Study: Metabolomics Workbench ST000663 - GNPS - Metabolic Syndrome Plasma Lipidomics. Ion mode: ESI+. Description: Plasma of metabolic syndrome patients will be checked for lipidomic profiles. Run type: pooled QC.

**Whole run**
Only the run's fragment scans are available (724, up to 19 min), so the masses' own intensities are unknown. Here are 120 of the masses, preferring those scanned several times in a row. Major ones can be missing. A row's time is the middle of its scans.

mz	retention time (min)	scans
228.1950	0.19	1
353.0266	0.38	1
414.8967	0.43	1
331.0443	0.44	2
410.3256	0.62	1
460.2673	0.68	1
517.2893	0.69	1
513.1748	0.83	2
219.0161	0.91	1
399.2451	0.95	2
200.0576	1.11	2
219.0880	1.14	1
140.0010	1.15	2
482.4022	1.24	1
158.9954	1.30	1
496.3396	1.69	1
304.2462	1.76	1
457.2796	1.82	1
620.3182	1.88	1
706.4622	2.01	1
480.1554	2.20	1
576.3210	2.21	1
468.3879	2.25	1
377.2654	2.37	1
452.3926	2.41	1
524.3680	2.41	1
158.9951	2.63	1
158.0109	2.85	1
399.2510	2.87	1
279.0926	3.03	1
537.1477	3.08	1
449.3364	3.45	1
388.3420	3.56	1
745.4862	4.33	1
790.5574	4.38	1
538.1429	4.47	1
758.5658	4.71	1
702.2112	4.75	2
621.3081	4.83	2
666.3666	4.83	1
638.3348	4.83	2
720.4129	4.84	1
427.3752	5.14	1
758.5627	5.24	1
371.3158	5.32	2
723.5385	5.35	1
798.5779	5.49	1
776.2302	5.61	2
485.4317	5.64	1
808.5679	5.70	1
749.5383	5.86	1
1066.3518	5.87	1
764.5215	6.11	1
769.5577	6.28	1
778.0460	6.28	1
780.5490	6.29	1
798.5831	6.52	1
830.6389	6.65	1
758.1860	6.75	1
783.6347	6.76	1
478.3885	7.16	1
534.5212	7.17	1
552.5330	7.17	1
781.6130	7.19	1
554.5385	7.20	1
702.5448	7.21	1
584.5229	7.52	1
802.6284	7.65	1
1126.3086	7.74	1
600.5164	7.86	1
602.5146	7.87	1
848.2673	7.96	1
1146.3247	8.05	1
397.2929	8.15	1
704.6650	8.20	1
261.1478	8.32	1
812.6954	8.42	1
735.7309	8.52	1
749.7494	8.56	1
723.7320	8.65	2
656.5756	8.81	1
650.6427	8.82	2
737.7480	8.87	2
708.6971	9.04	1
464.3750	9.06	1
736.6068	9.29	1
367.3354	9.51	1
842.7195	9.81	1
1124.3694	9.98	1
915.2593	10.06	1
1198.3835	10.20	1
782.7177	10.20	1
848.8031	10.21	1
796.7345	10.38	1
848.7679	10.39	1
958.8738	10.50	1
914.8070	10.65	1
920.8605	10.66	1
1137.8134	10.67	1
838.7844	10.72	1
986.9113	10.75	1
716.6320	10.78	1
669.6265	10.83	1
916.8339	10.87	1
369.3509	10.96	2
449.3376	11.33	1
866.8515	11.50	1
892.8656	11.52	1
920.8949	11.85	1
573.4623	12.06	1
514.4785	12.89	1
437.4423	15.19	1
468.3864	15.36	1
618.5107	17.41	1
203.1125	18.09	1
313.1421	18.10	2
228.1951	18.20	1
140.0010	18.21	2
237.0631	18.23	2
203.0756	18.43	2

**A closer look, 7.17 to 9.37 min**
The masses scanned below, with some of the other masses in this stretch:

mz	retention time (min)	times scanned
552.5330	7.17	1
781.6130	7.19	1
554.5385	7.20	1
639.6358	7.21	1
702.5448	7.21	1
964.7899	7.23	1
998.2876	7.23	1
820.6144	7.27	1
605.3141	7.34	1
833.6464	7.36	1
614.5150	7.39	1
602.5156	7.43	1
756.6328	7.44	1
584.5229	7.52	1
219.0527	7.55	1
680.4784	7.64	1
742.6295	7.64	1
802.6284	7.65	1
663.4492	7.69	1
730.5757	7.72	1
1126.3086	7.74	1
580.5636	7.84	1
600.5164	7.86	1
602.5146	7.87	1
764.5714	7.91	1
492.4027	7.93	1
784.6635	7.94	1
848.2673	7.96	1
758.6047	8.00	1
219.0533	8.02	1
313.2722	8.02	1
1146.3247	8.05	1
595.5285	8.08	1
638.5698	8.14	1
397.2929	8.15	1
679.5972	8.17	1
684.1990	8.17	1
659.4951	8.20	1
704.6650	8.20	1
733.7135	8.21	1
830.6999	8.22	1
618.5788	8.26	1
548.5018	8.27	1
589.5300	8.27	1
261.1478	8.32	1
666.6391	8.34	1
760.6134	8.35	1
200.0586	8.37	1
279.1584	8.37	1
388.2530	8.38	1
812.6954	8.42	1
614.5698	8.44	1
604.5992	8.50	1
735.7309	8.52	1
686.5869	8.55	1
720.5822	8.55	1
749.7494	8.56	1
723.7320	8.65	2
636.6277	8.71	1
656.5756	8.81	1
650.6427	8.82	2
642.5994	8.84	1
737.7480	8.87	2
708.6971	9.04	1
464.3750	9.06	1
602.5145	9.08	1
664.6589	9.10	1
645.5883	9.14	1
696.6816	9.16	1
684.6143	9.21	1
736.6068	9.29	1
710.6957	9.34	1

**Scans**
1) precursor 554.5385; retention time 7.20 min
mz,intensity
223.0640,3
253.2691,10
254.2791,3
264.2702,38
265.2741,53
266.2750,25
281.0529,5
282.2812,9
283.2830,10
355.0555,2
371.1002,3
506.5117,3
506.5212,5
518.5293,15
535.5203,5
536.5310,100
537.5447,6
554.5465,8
Ion formula probably C35H70NO3+. What was isolated is the M+2 isotope of that ion.

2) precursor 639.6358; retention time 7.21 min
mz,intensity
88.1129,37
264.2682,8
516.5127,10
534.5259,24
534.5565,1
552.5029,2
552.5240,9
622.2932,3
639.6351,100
By mass alone: 88.1129 C5H14N+. Formula candidates: C40H83N2O3+, score 0.27.

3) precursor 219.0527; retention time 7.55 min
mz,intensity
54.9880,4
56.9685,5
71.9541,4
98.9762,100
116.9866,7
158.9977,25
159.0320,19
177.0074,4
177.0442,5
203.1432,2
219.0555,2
Reads as metal adduct ion.

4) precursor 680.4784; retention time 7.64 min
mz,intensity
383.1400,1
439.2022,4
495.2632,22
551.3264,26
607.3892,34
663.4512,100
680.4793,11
Likely Tris(2,4-di-tert-butylphenyl)phosphate, CC(C)(C)c1ccc(OP(=O)(Oc2ccc(C(C)(C)C)cc2C(C)(C)C)Oc2ccc(C(C)(C)C)cc2C(C)(C)C)c(C(C)(C)C)c1 or a close isomer (C42H63O4P, [M+NH4]+). Class: Organic phosphoric acids and derivatives.
Annotated peaks:
- 439.2022 C26H32O4P+
- 495.2632 C30H40O4P+
- 551.3264 C34H48O4P+
- 607.3892 C38H56O4P+ loss of C4H11N
- 663.4512 C42H64O4P+ loss of NH3
- 680.4793 C42H67NO4P+ (precursor)
Ranked candidates for C42H63O4P [M+NH4]+:
- Tris(2,4-di-tert-butylphenyl)phosphate, CC(C)(C)c1ccc(OP(=O)(Oc2ccc(C(C)(C)C)cc2C(C)(C)C)Oc2ccc(C(C)(C)C)cc2C(C)(C)C)c(C(C)(C)C)c1 (0.39)
- tris(3,5-ditert-butylphenyl) phosphate, CC(C)(C)c1cc(OP(=O)(Oc2cc(C(C)(C)C)cc(C(C)(C)C)c2)Oc2cc(C(C)(C)C)cc(C(C)(C)C)c2)cc(C(C)(C)C)c1 (0.04)
- other (0.57)

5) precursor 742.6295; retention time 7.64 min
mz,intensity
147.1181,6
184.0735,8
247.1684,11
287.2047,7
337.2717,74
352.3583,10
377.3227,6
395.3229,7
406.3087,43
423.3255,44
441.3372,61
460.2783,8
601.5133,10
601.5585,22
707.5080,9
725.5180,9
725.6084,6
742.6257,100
By mass alone: 147.1181 C11H15+.

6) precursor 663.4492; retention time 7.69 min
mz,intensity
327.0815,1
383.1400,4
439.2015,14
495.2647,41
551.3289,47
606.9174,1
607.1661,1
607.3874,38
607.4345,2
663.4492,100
Elutes with scan 4, and the two masses fit one molecule, C42H63O4P, as [M+NH4]+ there and [M+H]+ here. Neutral formula C42H63O4P ([M+H]+); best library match Tris(2,4-di-tert-butylphenyl)phosphate, SMILES c1(OP(=O)(Oc2ccc(C(C)(C)C)cc2C(C)(C)C)Oc2ccc(C(C)(C)C)cc2C(C)(C)C)ccc(C(C)(C)C)cc1C(C)(C)C. Stereochemistry is not determined. Belongs to Organic acids and derivatives > Organic phosphoric acids and derivatives.
Annotated peaks:
- 383.1400 C22H24O4P+
- 439.2015 C26H32O4P+
- 495.2647 C30H40O4P+
- 551.3289 C34H48O4P+
- 607.3874 C38H56O4P+ loss of C4H8
- 663.4492 C42H64O4P+ (precursor)

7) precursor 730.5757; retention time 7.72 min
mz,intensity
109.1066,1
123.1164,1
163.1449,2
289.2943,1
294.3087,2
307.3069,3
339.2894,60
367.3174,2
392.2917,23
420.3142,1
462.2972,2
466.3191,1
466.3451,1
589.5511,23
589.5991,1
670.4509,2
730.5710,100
A weak lead: PE O-36:2, C41H80NO7P, [M+H]+.
Annotated peaks:
- 339.2894 C21H39O3+
- 392.2917 C20H43NO4P+
- 730.5710 C41H81NO7P+ (precursor)

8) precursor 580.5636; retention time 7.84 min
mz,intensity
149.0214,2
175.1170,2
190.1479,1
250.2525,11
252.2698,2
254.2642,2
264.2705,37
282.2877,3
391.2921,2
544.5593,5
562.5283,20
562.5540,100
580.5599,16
A weak lead: Cer 37:1;O2, C37H73NO3, [M+H]+.
Annotated peaks:
- 250.2525 C17H32N+
- 264.2705 C18H34N+
- 562.5540 C37H72NO2+ loss of H2O

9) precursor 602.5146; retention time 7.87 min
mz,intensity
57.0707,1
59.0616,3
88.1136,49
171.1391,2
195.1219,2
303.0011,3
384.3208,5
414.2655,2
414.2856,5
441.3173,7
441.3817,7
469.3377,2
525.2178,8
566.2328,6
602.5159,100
Ion formula probably C35H70NO6+. What was isolated is the M+2 isotope of that ion.

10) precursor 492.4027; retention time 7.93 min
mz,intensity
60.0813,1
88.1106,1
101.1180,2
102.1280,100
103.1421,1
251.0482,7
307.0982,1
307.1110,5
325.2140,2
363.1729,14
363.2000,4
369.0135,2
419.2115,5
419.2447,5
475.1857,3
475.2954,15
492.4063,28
By mass alone: 102.1280 C6H16N+. Formula candidates: C30H54NO4+, score 0.22.

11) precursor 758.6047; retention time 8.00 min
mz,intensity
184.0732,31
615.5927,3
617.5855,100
Ion formula probably C43H85NO7P+. Class: Glycerophospholipids.
Annotated peaks:
- 184.0732 C5H15NO4P+
- 617.5855 C41H77O3+

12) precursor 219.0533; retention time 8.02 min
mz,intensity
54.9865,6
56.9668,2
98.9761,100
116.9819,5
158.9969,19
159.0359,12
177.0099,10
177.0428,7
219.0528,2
Reads as metal adduct ion.

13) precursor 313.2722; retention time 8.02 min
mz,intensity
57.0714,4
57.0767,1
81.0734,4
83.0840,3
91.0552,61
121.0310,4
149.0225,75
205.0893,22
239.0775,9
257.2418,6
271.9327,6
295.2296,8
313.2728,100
Composition C19H37O3+; not identified further. A better scan would help confirm this.

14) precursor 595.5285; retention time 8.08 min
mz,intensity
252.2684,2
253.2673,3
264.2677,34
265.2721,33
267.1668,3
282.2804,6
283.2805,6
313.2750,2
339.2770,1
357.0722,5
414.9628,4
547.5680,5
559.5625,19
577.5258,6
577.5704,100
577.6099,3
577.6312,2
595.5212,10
Ion formula probably C37H71O5+. Some main peaks are unassigned, so the spectrum may be mixed.

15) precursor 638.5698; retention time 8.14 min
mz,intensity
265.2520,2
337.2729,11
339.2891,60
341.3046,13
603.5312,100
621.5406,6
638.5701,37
diacylglycerol; DG 18:1_18:1; C39H72O5; [M+NH4]+.
Annotated peaks:
- 337.2729 C21H37O3+
- 339.2891 C21H39O3+
- 341.3046 C21H41O3+
- 603.5312 C39H71O4+ loss of H2O + NH3
- 638.5701 C39H76NO5+ (precursor)

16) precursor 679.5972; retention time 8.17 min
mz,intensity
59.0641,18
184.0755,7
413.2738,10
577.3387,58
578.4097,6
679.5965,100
Composition C41H79N2O5+; not identified further. Another ion of the same compound would help confirm this.

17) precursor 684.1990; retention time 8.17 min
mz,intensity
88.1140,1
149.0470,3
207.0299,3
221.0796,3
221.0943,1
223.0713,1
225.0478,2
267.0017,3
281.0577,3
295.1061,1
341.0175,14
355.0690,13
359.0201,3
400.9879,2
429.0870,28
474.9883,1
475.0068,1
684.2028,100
Reads as siloxane background ion.

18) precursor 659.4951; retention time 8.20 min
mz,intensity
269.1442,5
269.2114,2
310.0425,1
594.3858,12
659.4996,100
Elutes with scan 15, and together they fit one molecule, C39H72O5, as [M+NH4]+ there and [M+K]+ here. So this ion is probably C39H72KO5+.

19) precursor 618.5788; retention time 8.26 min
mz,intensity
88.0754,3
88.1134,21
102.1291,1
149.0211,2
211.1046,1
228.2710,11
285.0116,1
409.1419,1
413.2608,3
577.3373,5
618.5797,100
Composition C38H77NNaO3+; not identified further. Another ion of the same compound would help confirm this.

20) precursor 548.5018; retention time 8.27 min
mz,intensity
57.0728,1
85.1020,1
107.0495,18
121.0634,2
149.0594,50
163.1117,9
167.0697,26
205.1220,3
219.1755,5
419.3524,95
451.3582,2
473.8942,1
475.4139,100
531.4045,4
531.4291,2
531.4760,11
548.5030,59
Tentatively Irganox 1076, CCCCCCCCCCCCCCCCCCOC(=O)CCc1cc(C(C)(C)C)c(O)c(C(C)(C)C)c1 or a related isomer (C35H62O3, [M+NH4]+). Class: Fatty Acyls.
Annotated peaks:
- 107.0495 C7H7O+
- 149.0594 C9H9O2+
- 163.1117 C11H15O+
- 167.0697 C9H11O3+
- 219.1755 C15H23O+
- 419.3524 C27H47O3+
- 475.4139 C31H55O3+ loss of C4H11N
- 531.4760 C35H63O3+ loss of NH3
- 548.5030 C35H66NO3+ (precursor)

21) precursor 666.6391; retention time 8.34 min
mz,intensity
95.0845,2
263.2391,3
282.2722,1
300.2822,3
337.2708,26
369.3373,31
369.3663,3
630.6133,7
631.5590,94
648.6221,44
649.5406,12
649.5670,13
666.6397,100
Ion formula probably C42H84NO4+. A better scan would help confirm this.

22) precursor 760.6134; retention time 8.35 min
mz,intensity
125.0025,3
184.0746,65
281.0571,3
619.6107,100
Ion formula probably C43H87NO7P+.

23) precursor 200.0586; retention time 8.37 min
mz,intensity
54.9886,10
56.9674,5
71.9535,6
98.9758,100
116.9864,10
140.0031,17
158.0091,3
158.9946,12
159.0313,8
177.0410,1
Reads as calcium adduct ion (CaC7H14NO3+).

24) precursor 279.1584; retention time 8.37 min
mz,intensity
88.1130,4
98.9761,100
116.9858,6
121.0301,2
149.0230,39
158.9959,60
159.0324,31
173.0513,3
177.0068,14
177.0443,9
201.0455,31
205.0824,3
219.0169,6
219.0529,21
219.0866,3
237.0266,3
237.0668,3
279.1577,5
Reads as calcium adduct ion (CaC10H27N2O4+).

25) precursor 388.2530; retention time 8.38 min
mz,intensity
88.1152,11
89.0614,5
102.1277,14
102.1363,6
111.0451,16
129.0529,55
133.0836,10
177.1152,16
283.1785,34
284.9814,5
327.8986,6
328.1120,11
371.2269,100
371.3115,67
Ion formula probably C16H38NO9+.
Annotated peaks:
- 111.0451 C6H7O2+
- 177.1152 C11H15NO+•
- 283.1785 C15H25NO4+•
- 371.2269 C16H35O9+ loss of NH3

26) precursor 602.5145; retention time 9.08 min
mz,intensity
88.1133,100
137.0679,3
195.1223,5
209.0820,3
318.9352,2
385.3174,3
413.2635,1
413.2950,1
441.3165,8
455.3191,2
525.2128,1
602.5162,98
By mass alone: 88.1133 C5H14N+. Formula candidates: C38H68NO4+, score 0.23.

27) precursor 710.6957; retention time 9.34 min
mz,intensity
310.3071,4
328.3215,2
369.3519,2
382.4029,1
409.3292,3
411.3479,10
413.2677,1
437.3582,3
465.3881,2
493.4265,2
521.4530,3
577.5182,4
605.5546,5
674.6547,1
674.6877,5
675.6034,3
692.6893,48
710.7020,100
Probably Cer 45:0;O3, C45H91NO4, as [M+H]+.
Annotated peaks:
- 328.3215 C20H42NO2+
- 369.3519 C27H45+
- 692.6893 C45H90NO3+ loss of H2O
- 710.7020 C45H92NO4+ (precursor)

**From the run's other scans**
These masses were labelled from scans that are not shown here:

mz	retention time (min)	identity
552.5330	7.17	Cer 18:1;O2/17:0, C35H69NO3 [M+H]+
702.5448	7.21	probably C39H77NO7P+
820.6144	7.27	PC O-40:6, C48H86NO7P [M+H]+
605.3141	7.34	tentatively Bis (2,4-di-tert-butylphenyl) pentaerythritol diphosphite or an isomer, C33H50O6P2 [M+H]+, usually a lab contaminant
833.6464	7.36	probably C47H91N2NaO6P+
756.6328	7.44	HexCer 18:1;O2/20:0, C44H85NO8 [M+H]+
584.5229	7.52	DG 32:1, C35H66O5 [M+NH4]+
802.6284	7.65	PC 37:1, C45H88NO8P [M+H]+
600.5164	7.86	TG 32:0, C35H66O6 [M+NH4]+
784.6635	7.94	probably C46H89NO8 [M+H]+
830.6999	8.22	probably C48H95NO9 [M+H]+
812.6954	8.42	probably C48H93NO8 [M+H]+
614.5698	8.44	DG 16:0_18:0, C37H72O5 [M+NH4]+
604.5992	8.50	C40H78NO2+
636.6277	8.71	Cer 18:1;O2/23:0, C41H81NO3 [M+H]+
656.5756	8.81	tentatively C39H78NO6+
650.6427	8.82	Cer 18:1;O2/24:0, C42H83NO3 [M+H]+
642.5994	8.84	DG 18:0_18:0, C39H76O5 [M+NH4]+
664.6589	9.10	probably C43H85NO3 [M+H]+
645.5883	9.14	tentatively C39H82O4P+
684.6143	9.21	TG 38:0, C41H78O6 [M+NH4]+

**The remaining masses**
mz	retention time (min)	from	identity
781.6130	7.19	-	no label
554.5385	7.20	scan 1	perhaps an isotope peak of C35H70NO3+
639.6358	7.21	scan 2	no label
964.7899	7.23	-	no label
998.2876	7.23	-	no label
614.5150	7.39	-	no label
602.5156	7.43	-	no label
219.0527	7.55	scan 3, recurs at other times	probably a metal adduct ion (perhaps background, or a peak's tail)
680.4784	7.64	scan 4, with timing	probably [M+NH4]+ of the molecule that gives 663.4492 (putatively Tris(2,4-di-tert-butylphenyl)phosphate), usually a lab contaminant
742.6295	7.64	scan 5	no label
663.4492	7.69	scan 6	putatively Tris(2,4-di-tert-butylphenyl)phosphate, C42H63O4P [M+H]+, usually a lab contaminant
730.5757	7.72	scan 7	tentatively PE O-36:2, C41H80NO7P [M+H]+
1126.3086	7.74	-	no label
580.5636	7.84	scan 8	tentatively Cer 37:1;O2, C37H73NO3 [M+H]+
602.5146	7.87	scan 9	perhaps an isotope peak of C35H70NO6+
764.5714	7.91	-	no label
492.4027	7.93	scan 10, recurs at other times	no label (perhaps background, or a peak's tail)
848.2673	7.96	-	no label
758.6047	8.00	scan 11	tentatively C43H85NO7P+
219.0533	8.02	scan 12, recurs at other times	probably a metal adduct ion (perhaps background, or a peak's tail)
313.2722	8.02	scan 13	probably C19H37O3+
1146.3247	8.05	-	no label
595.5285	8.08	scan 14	tentatively C37H71O5+ (the spectrum may be mixed)
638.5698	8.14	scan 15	DG 18:1_18:1, C39H72O5 [M+NH4]+
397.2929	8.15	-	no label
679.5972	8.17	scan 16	probably C41H79N2O5+
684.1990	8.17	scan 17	probably a siloxane background ion
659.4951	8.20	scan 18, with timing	probably [M+K]+ of the molecule that gives 638.5698 (DG 18:1_18:1)
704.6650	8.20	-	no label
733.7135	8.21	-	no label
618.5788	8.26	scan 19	probably C38H77NNaO3+
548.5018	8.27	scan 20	tentatively Irganox 1076 or an isomer, C35H62O3 [M+NH4]+, usually a lab contaminant
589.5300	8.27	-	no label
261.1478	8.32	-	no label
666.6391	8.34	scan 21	tentatively C42H84NO4+
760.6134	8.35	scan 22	tentatively C43H87NO7P+
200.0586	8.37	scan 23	probably a calcium adduct ion
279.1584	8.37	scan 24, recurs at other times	probably a calcium adduct ion (perhaps background, or a peak's tail)
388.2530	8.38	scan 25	tentatively C16H38NO9+
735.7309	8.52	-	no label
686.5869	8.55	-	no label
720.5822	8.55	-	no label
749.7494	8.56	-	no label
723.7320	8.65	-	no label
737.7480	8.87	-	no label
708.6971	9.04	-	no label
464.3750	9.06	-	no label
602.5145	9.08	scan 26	no label
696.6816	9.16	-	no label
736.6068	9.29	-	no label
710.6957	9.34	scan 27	likely Cer 45:0;O3, C45H91NO4 [M+H]+

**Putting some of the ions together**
- At 7.69 min, 2 masses probably come from one molecule, putatively Tris(2,4-di-tert-butylphenyl)phosphate (C42H63O4P), usually a lab contaminant: 663.4492 [M+H]+ and 680.4784 [M+NH4]+.
- At 8.14 min, 2 masses probably come from one molecule, DG 18:1_18:1 (C39H72O5): 638.5698 [M+NH4]+ and 659.4951 [M+K]+.